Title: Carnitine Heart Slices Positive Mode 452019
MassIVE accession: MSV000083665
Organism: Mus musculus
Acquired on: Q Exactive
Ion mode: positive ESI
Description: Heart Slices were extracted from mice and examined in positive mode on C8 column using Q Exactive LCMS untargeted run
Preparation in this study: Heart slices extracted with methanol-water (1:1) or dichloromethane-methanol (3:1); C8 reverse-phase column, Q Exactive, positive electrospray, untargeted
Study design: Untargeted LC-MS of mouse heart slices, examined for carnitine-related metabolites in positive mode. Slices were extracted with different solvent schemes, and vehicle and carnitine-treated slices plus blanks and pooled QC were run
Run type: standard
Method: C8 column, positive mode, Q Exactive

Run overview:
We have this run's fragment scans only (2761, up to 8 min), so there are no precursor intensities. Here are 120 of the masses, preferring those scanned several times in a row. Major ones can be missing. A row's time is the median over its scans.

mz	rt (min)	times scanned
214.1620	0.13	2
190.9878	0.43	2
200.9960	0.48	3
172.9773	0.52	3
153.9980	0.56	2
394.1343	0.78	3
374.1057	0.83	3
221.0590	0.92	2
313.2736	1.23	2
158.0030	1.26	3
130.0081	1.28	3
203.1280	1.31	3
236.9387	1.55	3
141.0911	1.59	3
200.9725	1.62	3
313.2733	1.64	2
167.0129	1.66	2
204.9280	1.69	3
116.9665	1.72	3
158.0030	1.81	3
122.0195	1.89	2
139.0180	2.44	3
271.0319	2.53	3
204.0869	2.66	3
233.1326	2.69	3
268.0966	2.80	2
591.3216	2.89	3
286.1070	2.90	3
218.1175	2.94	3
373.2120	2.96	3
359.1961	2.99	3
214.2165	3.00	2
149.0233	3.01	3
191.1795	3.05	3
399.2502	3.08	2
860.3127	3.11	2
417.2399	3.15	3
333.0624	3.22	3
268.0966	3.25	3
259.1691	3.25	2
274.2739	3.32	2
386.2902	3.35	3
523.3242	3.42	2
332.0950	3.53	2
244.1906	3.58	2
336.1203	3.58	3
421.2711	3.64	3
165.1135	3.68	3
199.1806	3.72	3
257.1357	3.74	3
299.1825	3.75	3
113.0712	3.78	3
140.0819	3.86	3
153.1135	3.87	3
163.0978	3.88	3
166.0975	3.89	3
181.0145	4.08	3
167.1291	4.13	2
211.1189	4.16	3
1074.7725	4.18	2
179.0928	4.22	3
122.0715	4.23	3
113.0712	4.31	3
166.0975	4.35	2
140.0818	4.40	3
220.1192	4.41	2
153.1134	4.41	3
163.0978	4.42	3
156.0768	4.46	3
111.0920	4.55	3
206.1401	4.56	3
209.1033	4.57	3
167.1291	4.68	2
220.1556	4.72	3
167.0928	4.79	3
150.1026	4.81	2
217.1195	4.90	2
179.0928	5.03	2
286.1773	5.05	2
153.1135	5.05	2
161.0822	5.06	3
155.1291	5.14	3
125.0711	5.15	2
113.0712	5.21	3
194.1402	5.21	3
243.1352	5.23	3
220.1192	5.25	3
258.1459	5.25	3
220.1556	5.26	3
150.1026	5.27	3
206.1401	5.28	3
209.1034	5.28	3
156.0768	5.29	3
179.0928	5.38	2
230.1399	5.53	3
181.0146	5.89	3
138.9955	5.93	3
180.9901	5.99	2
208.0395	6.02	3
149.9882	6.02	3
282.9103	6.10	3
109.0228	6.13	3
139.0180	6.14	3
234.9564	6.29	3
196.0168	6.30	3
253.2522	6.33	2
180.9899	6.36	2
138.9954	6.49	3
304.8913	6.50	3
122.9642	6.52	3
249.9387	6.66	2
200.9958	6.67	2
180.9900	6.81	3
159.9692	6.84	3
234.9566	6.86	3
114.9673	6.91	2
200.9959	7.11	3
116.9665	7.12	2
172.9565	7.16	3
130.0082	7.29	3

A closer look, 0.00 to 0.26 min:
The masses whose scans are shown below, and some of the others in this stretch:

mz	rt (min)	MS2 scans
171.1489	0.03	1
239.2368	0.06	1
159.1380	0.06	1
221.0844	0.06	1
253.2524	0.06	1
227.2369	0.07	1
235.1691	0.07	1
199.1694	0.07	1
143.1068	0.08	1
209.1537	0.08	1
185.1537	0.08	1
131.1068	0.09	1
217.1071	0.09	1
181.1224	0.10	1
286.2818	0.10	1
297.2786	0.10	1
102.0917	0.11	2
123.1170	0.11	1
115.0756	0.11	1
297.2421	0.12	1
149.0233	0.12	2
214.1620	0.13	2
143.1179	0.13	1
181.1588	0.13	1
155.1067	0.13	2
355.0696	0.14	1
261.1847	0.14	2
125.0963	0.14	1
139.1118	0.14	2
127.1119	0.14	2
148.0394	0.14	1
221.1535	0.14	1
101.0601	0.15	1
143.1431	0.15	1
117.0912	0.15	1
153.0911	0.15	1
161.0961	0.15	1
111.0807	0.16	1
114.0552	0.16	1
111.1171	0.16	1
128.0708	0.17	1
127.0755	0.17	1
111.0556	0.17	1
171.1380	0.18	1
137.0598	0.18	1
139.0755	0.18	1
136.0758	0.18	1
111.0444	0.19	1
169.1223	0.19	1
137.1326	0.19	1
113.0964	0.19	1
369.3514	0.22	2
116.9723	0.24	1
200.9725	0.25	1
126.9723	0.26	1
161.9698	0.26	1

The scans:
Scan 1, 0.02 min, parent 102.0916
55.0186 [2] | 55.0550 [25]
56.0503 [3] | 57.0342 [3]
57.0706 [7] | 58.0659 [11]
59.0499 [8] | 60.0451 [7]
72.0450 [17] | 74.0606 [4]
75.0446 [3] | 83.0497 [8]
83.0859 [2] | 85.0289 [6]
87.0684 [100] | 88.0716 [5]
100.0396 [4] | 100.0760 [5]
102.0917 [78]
Tentative composition C5H12NO+. (p = 0.80).
Annotated peaks: 55.0550 = C4H7+ loss of CH5NO; 57.0706 = C4H9+ loss of CH3NO; 58.0659 = C3H8N+ loss of C2H4O; 59.0499 = C3H7O+ loss of C2H5N; 60.0451 = C2H6NO+ loss of C3H6; 72.0450 = C3H6NO+ loss of C2H6; 74.0606 = C3H8NO+ loss of C2H4; 102.0917 = precursor

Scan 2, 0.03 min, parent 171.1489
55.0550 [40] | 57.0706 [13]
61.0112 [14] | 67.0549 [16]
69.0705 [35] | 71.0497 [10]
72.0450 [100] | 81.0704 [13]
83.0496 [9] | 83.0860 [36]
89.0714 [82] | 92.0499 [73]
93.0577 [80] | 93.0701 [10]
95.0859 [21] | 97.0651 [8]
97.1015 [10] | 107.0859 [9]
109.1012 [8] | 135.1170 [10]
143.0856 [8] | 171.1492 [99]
Likely formula C9H18N2O ([M+H]+, ion C9H19N2O+). (p = 0.80).
Annotated peaks: 55.0550 = C4H7+; 57.0706 = C4H9+; 67.0549 = C5H7+; 69.0705 = C5H9+; 71.0497 = C4H7O+; 72.0450 = C3H6NO+ loss of C6H13N; 81.0704 = C6H9+ loss of C3H10N2O; 83.0496 = C5H7O+ loss of C4H12N2; 83.0860 = C6H11+ loss of C3H8N2O; 89.0714 = C3H9N2O+ loss of C6H10; 92.0499 = C6H6N+; 93.0577 = C6H7N+•; 93.0701 = C7H9+; 95.0859 = C7H11+ loss of C2H8N2O; 97.0651 = C6H9O+ loss of C3H10N2; 97.1015 = C7H13+ loss of C2H6N2O; 107.0859 = C8H11+; 109.1012 = C8H13+ loss of CH6N2O; 171.1492 = precursor
Candidates for C9H18N2O [M+H]+, with the chance of each: 3-Cyclohexyl-1,1-dimethylurea, CN(C)C(=O)NC1CCCCC1, p=0.16; other, p=0.84

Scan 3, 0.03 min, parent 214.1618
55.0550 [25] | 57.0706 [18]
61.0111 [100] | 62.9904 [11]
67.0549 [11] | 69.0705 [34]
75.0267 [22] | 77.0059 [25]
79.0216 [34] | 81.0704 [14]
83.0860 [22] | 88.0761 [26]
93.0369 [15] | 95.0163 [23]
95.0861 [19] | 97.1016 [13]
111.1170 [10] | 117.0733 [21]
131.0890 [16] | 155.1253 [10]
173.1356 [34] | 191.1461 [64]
Tentative composition C12H24NS+. This spectrum alone may not be enough to confirm it. (p = 0.75).
Annotated peaks: 55.0550 = C4H7+; 57.0706 = C4H9+; 61.0111 = C2H5S+; 67.0549 = C5H7+; 69.0705 = C5H9+; 75.0267 = C3H7S+; 81.0704 = C6H9+; 83.0860 = C6H11+; 95.0861 = C7H11+; 97.1016 = C7H13+; 111.1170 = C8H15+; 117.0733 = C6H13S+ loss of C6H11N; 131.0890 = C7H15S+ loss of C5H9N; 173.1356 = C10H21S+ loss of C2H3N

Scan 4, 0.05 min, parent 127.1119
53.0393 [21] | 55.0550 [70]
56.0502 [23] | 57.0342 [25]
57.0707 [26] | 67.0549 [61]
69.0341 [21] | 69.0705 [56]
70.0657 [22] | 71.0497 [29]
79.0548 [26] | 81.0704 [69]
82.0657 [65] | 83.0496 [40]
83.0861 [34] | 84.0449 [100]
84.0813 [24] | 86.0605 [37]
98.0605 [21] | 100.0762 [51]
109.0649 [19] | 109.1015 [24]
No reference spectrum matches. Formula: undetermined. Neutral losses: H2O to 109.1015, C2H6O to 81.0704, C4H8 to 71.0497. Fragments with one fitting formula: 109.1015 C8H13+, 84.0813 C5H10N+, 83.0861 C6H11+, 83.0496 C5H7O+, 82.0657 C5H8N+, 81.0704 C6H9+, 71.0497 C4H7O+, 70.0657 C4H8N+. Often a marker: 84.0813 (lysine or pipecolate immonium), 70.0657 (proline immonium); isomers are possible.

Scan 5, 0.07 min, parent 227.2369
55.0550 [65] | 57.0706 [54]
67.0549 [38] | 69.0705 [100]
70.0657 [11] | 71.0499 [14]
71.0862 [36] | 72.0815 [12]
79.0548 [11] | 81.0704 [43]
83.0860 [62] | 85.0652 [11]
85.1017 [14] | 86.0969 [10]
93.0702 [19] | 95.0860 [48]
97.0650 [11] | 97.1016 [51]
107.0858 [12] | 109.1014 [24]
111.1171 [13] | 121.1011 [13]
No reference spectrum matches. Formula: undetermined. Fragments with one fitting formula: 111.1171 C8H15+, 97.1016 C7H13+, 85.1017 C6H13+, 85.0652 C5H9O+, 83.0860 C6H11+, 69.0705 C5H9+.

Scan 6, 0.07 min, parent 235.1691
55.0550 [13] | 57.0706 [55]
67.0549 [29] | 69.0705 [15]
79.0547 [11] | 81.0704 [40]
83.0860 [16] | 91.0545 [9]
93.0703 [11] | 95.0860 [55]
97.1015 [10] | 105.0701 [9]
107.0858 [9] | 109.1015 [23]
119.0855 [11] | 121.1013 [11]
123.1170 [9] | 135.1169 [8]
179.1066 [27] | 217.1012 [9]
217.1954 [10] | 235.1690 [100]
Likely formula C15H22O2 ([M+H]+, ion C15H23O2+). (p = 0.86).
Annotated peaks: 55.0550 = C4H7+; 57.0706 = C4H9+; 67.0549 = C5H7+; 69.0705 = C5H9+; 79.0547 = C6H7+; 81.0704 = C6H9+; 83.0860 = C6H11+; 91.0545 = C7H7+; 93.0703 = C7H9+; 95.0860 = C7H11+; 97.1015 = C7H13+; 105.0701 = C8H9+; 107.0858 = C8H11+; 109.1015 = C8H13+; 119.0855 = C9H11+; 121.1013 = C9H13+; 123.1170 = C9H15+; 135.1169 = C10H15+; 179.1066 = C11H15O2+ loss of C4H8; 235.1690 = precursor

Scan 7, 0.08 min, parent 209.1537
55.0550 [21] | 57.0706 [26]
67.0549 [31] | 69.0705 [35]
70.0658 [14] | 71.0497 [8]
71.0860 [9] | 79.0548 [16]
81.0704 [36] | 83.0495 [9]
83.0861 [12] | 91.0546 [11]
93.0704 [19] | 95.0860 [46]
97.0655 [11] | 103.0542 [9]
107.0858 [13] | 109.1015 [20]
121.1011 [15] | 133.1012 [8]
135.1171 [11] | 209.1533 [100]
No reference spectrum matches. Formula: undetermined. Fragments with one fitting formula: 135.1171 C10H15+, 133.1012 C10H13+, 121.1011 C9H13+, 109.1015 C8H13+, 107.0858 C8H11+, 95.0860 C7H11+, 93.0704 C7H9+, 91.0546 C7H7+, 83.0861 C6H11+, 83.0495 C5H7O+, 81.0704 C6H9+, 79.0548 C6H7+, 71.0860 C5H11+, 71.0497 C4H7O+. Often a marker: 91.0546 (benzyl or tropylium); isomers are possible.

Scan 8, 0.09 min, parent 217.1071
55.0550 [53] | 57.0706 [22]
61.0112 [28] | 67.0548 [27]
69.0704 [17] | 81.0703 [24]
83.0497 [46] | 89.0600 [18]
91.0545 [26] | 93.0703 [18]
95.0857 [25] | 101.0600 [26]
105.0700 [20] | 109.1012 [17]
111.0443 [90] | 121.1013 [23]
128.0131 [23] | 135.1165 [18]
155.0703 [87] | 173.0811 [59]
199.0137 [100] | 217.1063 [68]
Composition C10H17O5+; not identified further. (p = 0.93).
Annotated peaks: 55.0550 = C4H7+; 57.0706 = C4H9+; 67.0548 = C5H7+; 69.0704 = C5H9+; 81.0703 = C6H9+; 83.0497 = C5H7O+; 89.0600 = C4H9O2+; 91.0545 = C7H7+; 93.0703 = C7H9+; 95.0857 = C7H11+; 101.0600 = C5H9O2+; 105.0700 = C8H9+; 109.1012 = C8H13+; 111.0443 = C6H7O2+; 121.1013 = C9H13+ loss of CH4O5; 155.0703 = C8H11O3+ loss of C2H6O2; 173.0811 = C8H13O4+ loss of C2H4O; 217.1063 = precursor

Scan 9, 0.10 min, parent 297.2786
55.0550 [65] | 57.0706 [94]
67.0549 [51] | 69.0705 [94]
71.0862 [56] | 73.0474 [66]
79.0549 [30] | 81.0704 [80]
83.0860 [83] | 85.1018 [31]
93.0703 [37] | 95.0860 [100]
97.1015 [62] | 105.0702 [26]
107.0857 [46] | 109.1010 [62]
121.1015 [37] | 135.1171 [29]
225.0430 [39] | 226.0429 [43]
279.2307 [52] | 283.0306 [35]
Tentatively the lipid FA 18:1 methyl ester (C19H36O2, [M+H]+). (p = 0.61).
Annotated peaks: 55.0550 = C4H7+; 57.0706 = C4H9+; 67.0549 = C5H7+; 69.0705 = C5H9+; 71.0862 = C5H11+; 79.0549 = C6H7+; 81.0704 = C6H9+; 83.0860 = C6H11+; 85.1018 = C6H13+; 93.0703 = C7H9+; 95.0860 = C7H11+; 97.1015 = C7H13+; 105.0702 = C8H9+; 107.0857 = C8H11+; 109.1010 = C8H13+; 121.1015 = C9H13+; 135.1171 = C10H15+

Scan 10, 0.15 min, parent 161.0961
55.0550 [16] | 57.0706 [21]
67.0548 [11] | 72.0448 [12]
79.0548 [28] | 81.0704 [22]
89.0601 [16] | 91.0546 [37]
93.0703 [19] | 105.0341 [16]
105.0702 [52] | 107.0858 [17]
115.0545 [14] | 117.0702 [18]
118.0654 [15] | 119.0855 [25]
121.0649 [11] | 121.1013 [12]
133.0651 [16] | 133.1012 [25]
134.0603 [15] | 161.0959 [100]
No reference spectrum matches. Formula: undetermined. Neutral losses: CO to 133.1012, C2H4 to 133.0651, C2H2O to 119.0855, C4H8 to 105.0341. Fragments with one fitting formula: 133.1012 C10H13+, 121.1013 C9H13+, 121.0649 C8H9O+, 119.0855 C9H11+, 118.0654 C8H8N+, 117.0702 C9H9+, 115.0545 C9H7+, 107.0858 C8H11+, 105.0702 C8H9+, 93.0703 C7H9+, 91.0546 C7H7+, 81.0704 C6H9+, 79.0548 C6H7+, 67.0548 C5H7+. Often a marker: 91.0546 (benzyl or tropylium); isomers are possible.

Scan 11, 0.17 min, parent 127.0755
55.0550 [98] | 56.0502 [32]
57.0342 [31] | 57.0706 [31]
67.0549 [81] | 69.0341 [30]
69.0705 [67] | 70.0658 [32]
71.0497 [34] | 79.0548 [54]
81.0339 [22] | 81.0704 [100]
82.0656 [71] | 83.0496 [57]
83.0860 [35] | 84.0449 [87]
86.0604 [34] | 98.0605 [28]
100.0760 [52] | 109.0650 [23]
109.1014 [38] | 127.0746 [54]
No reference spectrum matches. Formula: undetermined. Neutral losses: H2O to 109.0650, CO2 to 83.0860, CH2O2 to 81.0704, C2H4O2 to 67.0549. Fragments with one fitting formula: 109.0650 C7H9O+, 98.0605 C5H8NO+, 86.0604 C4H8NO+, 84.0449 C4H6NO+, 83.0860 C6H11+, 83.0496 C5H7O+, 82.0656 C5H8N+, 81.0704 C6H9+, 81.0339 C5H5O+, 79.0548 C6H7+, 71.0497 C4H7O+, 69.0341 C4H5O+. Often a marker: 84.0449 (glutamate or glutamine fragment); isomers are possible.

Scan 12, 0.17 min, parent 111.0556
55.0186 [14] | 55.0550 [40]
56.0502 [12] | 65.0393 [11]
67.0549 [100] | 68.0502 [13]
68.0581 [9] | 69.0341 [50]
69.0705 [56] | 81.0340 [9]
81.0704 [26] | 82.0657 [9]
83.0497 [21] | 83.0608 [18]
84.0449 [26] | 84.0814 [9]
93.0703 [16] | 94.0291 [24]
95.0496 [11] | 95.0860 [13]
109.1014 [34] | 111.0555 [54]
Likely formula C5H6N2O ([M+H]+, ion C5H7N2O+).

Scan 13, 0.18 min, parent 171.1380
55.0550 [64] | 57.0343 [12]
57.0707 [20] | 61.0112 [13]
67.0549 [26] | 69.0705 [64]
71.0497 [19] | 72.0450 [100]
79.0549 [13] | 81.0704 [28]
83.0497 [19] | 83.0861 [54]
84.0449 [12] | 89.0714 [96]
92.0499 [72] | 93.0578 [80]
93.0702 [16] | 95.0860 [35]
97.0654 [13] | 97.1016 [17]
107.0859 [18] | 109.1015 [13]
Likely formula C10H18O2 ([M+H]+, ion C10H19O2+). (p = 0.90).
Annotated peaks: 55.0550 = C4H7+; 57.0343 = C3H5O+; 57.0707 = C4H9+; 67.0549 = C5H7+; 69.0705 = C5H9+; 71.0497 = C4H7O+; 79.0549 = C6H7+; 81.0704 = C6H9+ loss of C4H10O2; 83.0497 = C5H7O+ loss of C5H12O; 83.0861 = C6H11+ loss of C4H8O2; 93.0702 = C7H9+; 95.0860 = C7H11+ loss of C3H8O2; 97.0654 = C6H9O+ loss of C4H10O; 97.1016 = C7H13+ loss of C3H6O2; 107.0859 = C8H11+; 109.1015 = C8H13+ loss of C2H6O2

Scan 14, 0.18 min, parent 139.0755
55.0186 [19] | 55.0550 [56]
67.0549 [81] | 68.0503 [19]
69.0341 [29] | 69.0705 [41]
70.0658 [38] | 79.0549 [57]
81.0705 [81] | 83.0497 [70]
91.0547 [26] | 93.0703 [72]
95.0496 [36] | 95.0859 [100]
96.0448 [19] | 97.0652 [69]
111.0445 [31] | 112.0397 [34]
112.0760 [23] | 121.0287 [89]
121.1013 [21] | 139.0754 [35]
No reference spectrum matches. Formula: undetermined. Neutral losses: C2H2O to 97.0652, CO2 to 95.0859, CH2O2 to 93.0703, C2H4O2 to 79.0549. Fragments with one fitting formula: 111.0445 C6H7O2+, 97.0652 C6H9O+, 96.0448 C5H6NO+, 95.0859 C7H11+, 95.0496 C6H7O+, 93.0703 C7H9+, 91.0547 C7H7+, 83.0497 C5H7O+, 81.0705 C6H9+. Often a marker: 91.0547 (benzyl or tropylium); isomers are possible.

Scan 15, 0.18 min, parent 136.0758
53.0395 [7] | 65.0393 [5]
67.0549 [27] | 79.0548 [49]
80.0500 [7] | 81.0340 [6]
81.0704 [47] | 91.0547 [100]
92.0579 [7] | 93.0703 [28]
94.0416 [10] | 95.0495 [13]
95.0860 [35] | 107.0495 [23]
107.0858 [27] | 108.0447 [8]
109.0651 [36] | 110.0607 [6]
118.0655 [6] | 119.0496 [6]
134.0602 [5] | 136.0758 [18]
Composition C8H10NO+; not identified further. A better scan would help confirm this. (p = 0.97).
Annotated peaks: 53.0395 = C4H5+ loss of C4H5NO; 65.0393 = C5H5+ loss of C3H5NO; 67.0549 = C5H7+ loss of C3H3NO; 79.0548 = C6H7+ loss of C2H3NO; 80.0500 = C5H6N+ loss of C3H4O; 81.0340 = C5H5O+ loss of C3H5N; 81.0704 = C6H9+ loss of C2HNO; 91.0547 = C7H7+ loss of CH3NO; 93.0703 = C7H9+ loss of HNCO; 94.0416 = C6H6O+•; 95.0495 = C6H7O+ loss of C2H3N; 107.0495 = C7H7O+ loss of CH3N; 108.0447 = C6H6NO+ loss of C2H4; 109.0651 = C7H9O+ loss of HCN; 110.0607 = C6H8NO+ loss of C2H2; 118.0655 = C8H8N+ loss of H2O; 119.0496 = C8H7O+ loss of NH3; 136.0758 = precursor

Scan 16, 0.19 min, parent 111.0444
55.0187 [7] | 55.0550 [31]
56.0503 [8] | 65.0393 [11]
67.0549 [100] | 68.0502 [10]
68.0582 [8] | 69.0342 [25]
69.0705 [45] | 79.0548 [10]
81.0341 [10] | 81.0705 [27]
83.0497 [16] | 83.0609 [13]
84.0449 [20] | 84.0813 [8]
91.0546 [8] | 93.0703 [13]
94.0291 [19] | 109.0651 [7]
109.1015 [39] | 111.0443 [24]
Likely formula C6H6O2 ([M+H]+, ion C6H7O2+). (p = 0.85).
Annotated peaks: 55.0187 = C3H3O+ loss of C3H4O; 55.0550 = C4H7+ loss of C2O2; 65.0393 = C5H5+ loss of CH2O2; 67.0549 = C5H7+ loss of CO2; 69.0342 = C4H5O+ loss of C2H2O; 81.0341 = C5H5O+ loss of CH2O; 83.0497 = C5H7O+ loss of CO; 111.0443 = precursor
Candidates for C6H6O2 [M+H]+, with the chance of each: Hydroquinone, Oc1ccc(O)cc1, p=0.16; Catechol, Oc1ccccc1O, p=0.05; Resorcinol, Oc1cccc(O)c1, p=0.04; other, p=0.75

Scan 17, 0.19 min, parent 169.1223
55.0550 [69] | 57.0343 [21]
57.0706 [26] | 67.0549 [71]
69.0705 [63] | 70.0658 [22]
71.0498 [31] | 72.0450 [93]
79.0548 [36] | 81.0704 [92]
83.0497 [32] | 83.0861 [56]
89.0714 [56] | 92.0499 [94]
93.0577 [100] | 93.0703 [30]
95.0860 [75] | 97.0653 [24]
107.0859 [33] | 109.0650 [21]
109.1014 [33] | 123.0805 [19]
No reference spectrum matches. Formula: undetermined. Neutral losses: C2H6O to 123.0805, C2H4O2 to 109.1014. Fragments with one fitting formula: 123.0805 C8H11O+, 109.1014 C8H13+, 109.0650 C7H9O+, 107.0859 C8H11+, 97.0653 C6H9O+, 95.0860 C7H11+, 93.0703 C7H9+, 83.0861 C6H11+, 83.0497 C5H7O+, 81.0704 C6H9+, 79.0548 C6H7+.

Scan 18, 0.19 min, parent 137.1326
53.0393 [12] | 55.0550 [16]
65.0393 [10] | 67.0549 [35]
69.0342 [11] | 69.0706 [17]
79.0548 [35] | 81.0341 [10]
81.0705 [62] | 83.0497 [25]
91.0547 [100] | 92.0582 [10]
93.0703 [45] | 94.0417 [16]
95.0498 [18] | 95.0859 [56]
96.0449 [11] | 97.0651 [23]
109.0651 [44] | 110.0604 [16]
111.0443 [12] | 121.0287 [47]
Composition C10H17+; not identified further.

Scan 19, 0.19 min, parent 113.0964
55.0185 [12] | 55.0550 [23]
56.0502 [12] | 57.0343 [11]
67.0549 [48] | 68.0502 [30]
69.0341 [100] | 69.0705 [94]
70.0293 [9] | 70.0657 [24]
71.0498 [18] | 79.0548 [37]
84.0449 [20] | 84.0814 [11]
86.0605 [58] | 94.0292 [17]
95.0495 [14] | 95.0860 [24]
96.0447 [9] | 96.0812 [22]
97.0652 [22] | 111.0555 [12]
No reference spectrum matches. Formula: undetermined. Neutral losses: H2O to 95.0860, C3H6 to 71.0498, C2H6O to 67.0549, C4H8 to 57.0343. Fragments with one fitting formula: 97.0652 C6H9O+, 95.0860 C7H11+, 84.0814 C5H10N+, 70.0657 C4H8N+. Often a marker: 70.0657 (proline immonium); isomers are possible.

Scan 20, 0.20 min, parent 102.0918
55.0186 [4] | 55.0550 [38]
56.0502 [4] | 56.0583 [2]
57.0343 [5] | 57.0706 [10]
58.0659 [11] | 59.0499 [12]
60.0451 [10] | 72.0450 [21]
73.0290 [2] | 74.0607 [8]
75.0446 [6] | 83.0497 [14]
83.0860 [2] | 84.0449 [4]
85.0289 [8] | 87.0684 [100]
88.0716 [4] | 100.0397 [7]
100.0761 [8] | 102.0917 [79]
Tentative composition C5H12NO+. (p = 0.80).
Annotated peaks: 55.0550 = C4H7+ loss of CH5NO; 56.0502 = C3H6N+ loss of C2H6O; 57.0343 = C3H5O+ loss of C2H7N; 57.0706 = C4H9+ loss of CH3NO; 58.0659 = C3H8N+ loss of C2H4O; 59.0499 = C3H7O+ loss of C2H5N; 60.0451 = C2H6NO+ loss of C3H6; 72.0450 = C3H6NO+ loss of C2H6; 74.0607 = C3H8NO+ loss of C2H4; 102.0917 = precursor

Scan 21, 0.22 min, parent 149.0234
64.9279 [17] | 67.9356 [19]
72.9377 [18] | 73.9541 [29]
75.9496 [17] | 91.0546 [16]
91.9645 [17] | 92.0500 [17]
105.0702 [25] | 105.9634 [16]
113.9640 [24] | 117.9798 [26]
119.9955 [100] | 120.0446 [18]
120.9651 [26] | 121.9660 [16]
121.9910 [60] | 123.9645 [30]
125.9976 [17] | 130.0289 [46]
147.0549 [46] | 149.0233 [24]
Tentative composition C8H5O3+. A better scan would help confirm this. Some main peaks are unassigned, so the spectrum may be mixed.

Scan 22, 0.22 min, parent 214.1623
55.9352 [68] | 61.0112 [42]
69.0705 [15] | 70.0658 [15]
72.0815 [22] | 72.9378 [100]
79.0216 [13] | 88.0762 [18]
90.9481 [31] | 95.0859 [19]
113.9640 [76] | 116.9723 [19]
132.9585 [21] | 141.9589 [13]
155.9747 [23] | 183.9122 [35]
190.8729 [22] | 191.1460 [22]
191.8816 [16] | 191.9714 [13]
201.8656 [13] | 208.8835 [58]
Tentative composition C12H24NS+. This spectrum alone may not be enough to confirm it. Some main peaks are unassigned, so the spectrum may be mixed.

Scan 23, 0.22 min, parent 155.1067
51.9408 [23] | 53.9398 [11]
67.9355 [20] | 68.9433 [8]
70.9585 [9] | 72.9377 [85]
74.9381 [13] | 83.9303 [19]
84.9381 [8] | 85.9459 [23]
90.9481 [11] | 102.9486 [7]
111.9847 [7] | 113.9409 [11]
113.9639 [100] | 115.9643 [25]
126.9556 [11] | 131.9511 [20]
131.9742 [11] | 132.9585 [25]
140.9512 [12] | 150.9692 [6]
Composition C9H15O2+; not identified further. A better scan would help confirm this. Some main peaks are unassigned, so the spectrum may be mixed.

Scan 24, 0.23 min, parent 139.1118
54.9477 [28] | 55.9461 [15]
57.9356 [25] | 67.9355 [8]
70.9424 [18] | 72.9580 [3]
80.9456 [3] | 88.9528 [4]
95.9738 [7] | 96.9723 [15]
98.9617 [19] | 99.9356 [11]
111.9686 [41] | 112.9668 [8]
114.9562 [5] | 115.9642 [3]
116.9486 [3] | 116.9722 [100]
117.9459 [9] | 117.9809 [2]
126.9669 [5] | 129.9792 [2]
Likely inorganic or metal-containing ion. (p = 0.80)

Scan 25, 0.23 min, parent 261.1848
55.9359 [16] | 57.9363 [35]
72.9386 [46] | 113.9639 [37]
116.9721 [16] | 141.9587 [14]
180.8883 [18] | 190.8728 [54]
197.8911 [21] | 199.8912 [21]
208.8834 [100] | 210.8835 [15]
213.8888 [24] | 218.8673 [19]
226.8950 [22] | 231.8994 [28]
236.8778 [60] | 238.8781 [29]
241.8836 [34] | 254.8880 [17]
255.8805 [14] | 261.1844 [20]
Composition C17H25O2+; not identified further. A better scan would help confirm this. Some main peaks are unassigned, so the spectrum may be mixed.

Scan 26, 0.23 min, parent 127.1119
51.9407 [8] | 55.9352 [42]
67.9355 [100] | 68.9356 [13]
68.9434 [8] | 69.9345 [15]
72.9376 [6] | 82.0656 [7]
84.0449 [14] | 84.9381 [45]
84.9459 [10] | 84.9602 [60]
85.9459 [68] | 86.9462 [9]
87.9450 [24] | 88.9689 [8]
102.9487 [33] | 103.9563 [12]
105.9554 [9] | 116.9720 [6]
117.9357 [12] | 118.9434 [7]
Tentative composition C8H15O+. A better scan would help confirm this. Some main peaks are unassigned, so the spectrum may be mixed.

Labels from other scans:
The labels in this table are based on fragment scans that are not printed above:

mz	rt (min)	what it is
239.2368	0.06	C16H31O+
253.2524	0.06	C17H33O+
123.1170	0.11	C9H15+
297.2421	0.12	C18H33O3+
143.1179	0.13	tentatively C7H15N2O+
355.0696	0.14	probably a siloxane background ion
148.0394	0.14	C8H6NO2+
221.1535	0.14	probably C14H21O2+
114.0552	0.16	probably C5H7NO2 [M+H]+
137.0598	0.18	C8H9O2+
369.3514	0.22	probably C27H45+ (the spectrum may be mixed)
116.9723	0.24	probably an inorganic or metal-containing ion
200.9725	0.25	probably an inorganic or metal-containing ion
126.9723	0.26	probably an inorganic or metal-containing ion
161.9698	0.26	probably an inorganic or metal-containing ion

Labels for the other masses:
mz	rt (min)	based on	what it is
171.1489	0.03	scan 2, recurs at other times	probably C9H18N2O [M+H]+ (perhaps background, or a peak's tail)
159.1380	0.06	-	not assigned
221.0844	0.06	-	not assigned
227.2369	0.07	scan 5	not assigned
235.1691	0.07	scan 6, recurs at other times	probably C15H22O2 [M+H]+ (perhaps background, or a peak's tail)
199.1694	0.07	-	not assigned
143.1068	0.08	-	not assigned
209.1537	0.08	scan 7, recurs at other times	not assigned (perhaps background, or a peak's tail)
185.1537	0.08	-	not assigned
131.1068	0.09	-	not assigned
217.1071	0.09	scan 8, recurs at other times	C10H17O5+ (perhaps background, or a peak's tail)
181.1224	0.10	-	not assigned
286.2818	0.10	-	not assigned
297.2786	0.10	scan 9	tentatively FA 18:1 methyl ester, C19H36O2 [M+H]+
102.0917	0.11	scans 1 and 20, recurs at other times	tentatively C5H12NO+ (perhaps background, or a peak's tail)
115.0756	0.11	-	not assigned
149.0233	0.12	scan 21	tentatively C8H5O3+ (the spectrum may be mixed)
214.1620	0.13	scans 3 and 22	tentatively C12H24NS+
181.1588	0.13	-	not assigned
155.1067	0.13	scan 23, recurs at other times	probably C9H15O2+ (the spectrum may be mixed) (perhaps background, or a peak's tail)
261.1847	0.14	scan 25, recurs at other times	probably C17H25O2+ (the spectrum may be mixed) (perhaps background, or a peak's tail)
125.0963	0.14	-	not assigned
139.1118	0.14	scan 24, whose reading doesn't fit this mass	not assigned
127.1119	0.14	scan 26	tentatively C8H15O+ (the spectrum may be mixed)
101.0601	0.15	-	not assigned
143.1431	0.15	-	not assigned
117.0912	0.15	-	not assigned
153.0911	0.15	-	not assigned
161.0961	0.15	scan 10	not assigned
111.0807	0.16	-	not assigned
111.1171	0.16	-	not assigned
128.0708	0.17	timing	probably [M+NH4]+ of the molecule that gives 111.0444 (C6H6O2)
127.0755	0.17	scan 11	not assigned
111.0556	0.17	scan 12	probably C5H6N2O [M+H]+
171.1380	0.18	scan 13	probably C10H18O2 [M+H]+
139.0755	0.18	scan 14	not assigned
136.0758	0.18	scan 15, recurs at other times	probably C8H10NO+ (perhaps background, or a peak's tail)
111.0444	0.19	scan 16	probably C6H6O2 [M+H]+
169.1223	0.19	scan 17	not assigned
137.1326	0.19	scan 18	probably C10H17+
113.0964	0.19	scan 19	not assigned

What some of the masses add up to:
- At 0.19 min, 2 masses probably come from one molecule, C6H6O2: 111.0444 [M+H]+ and 128.0708 [M+NH4]+.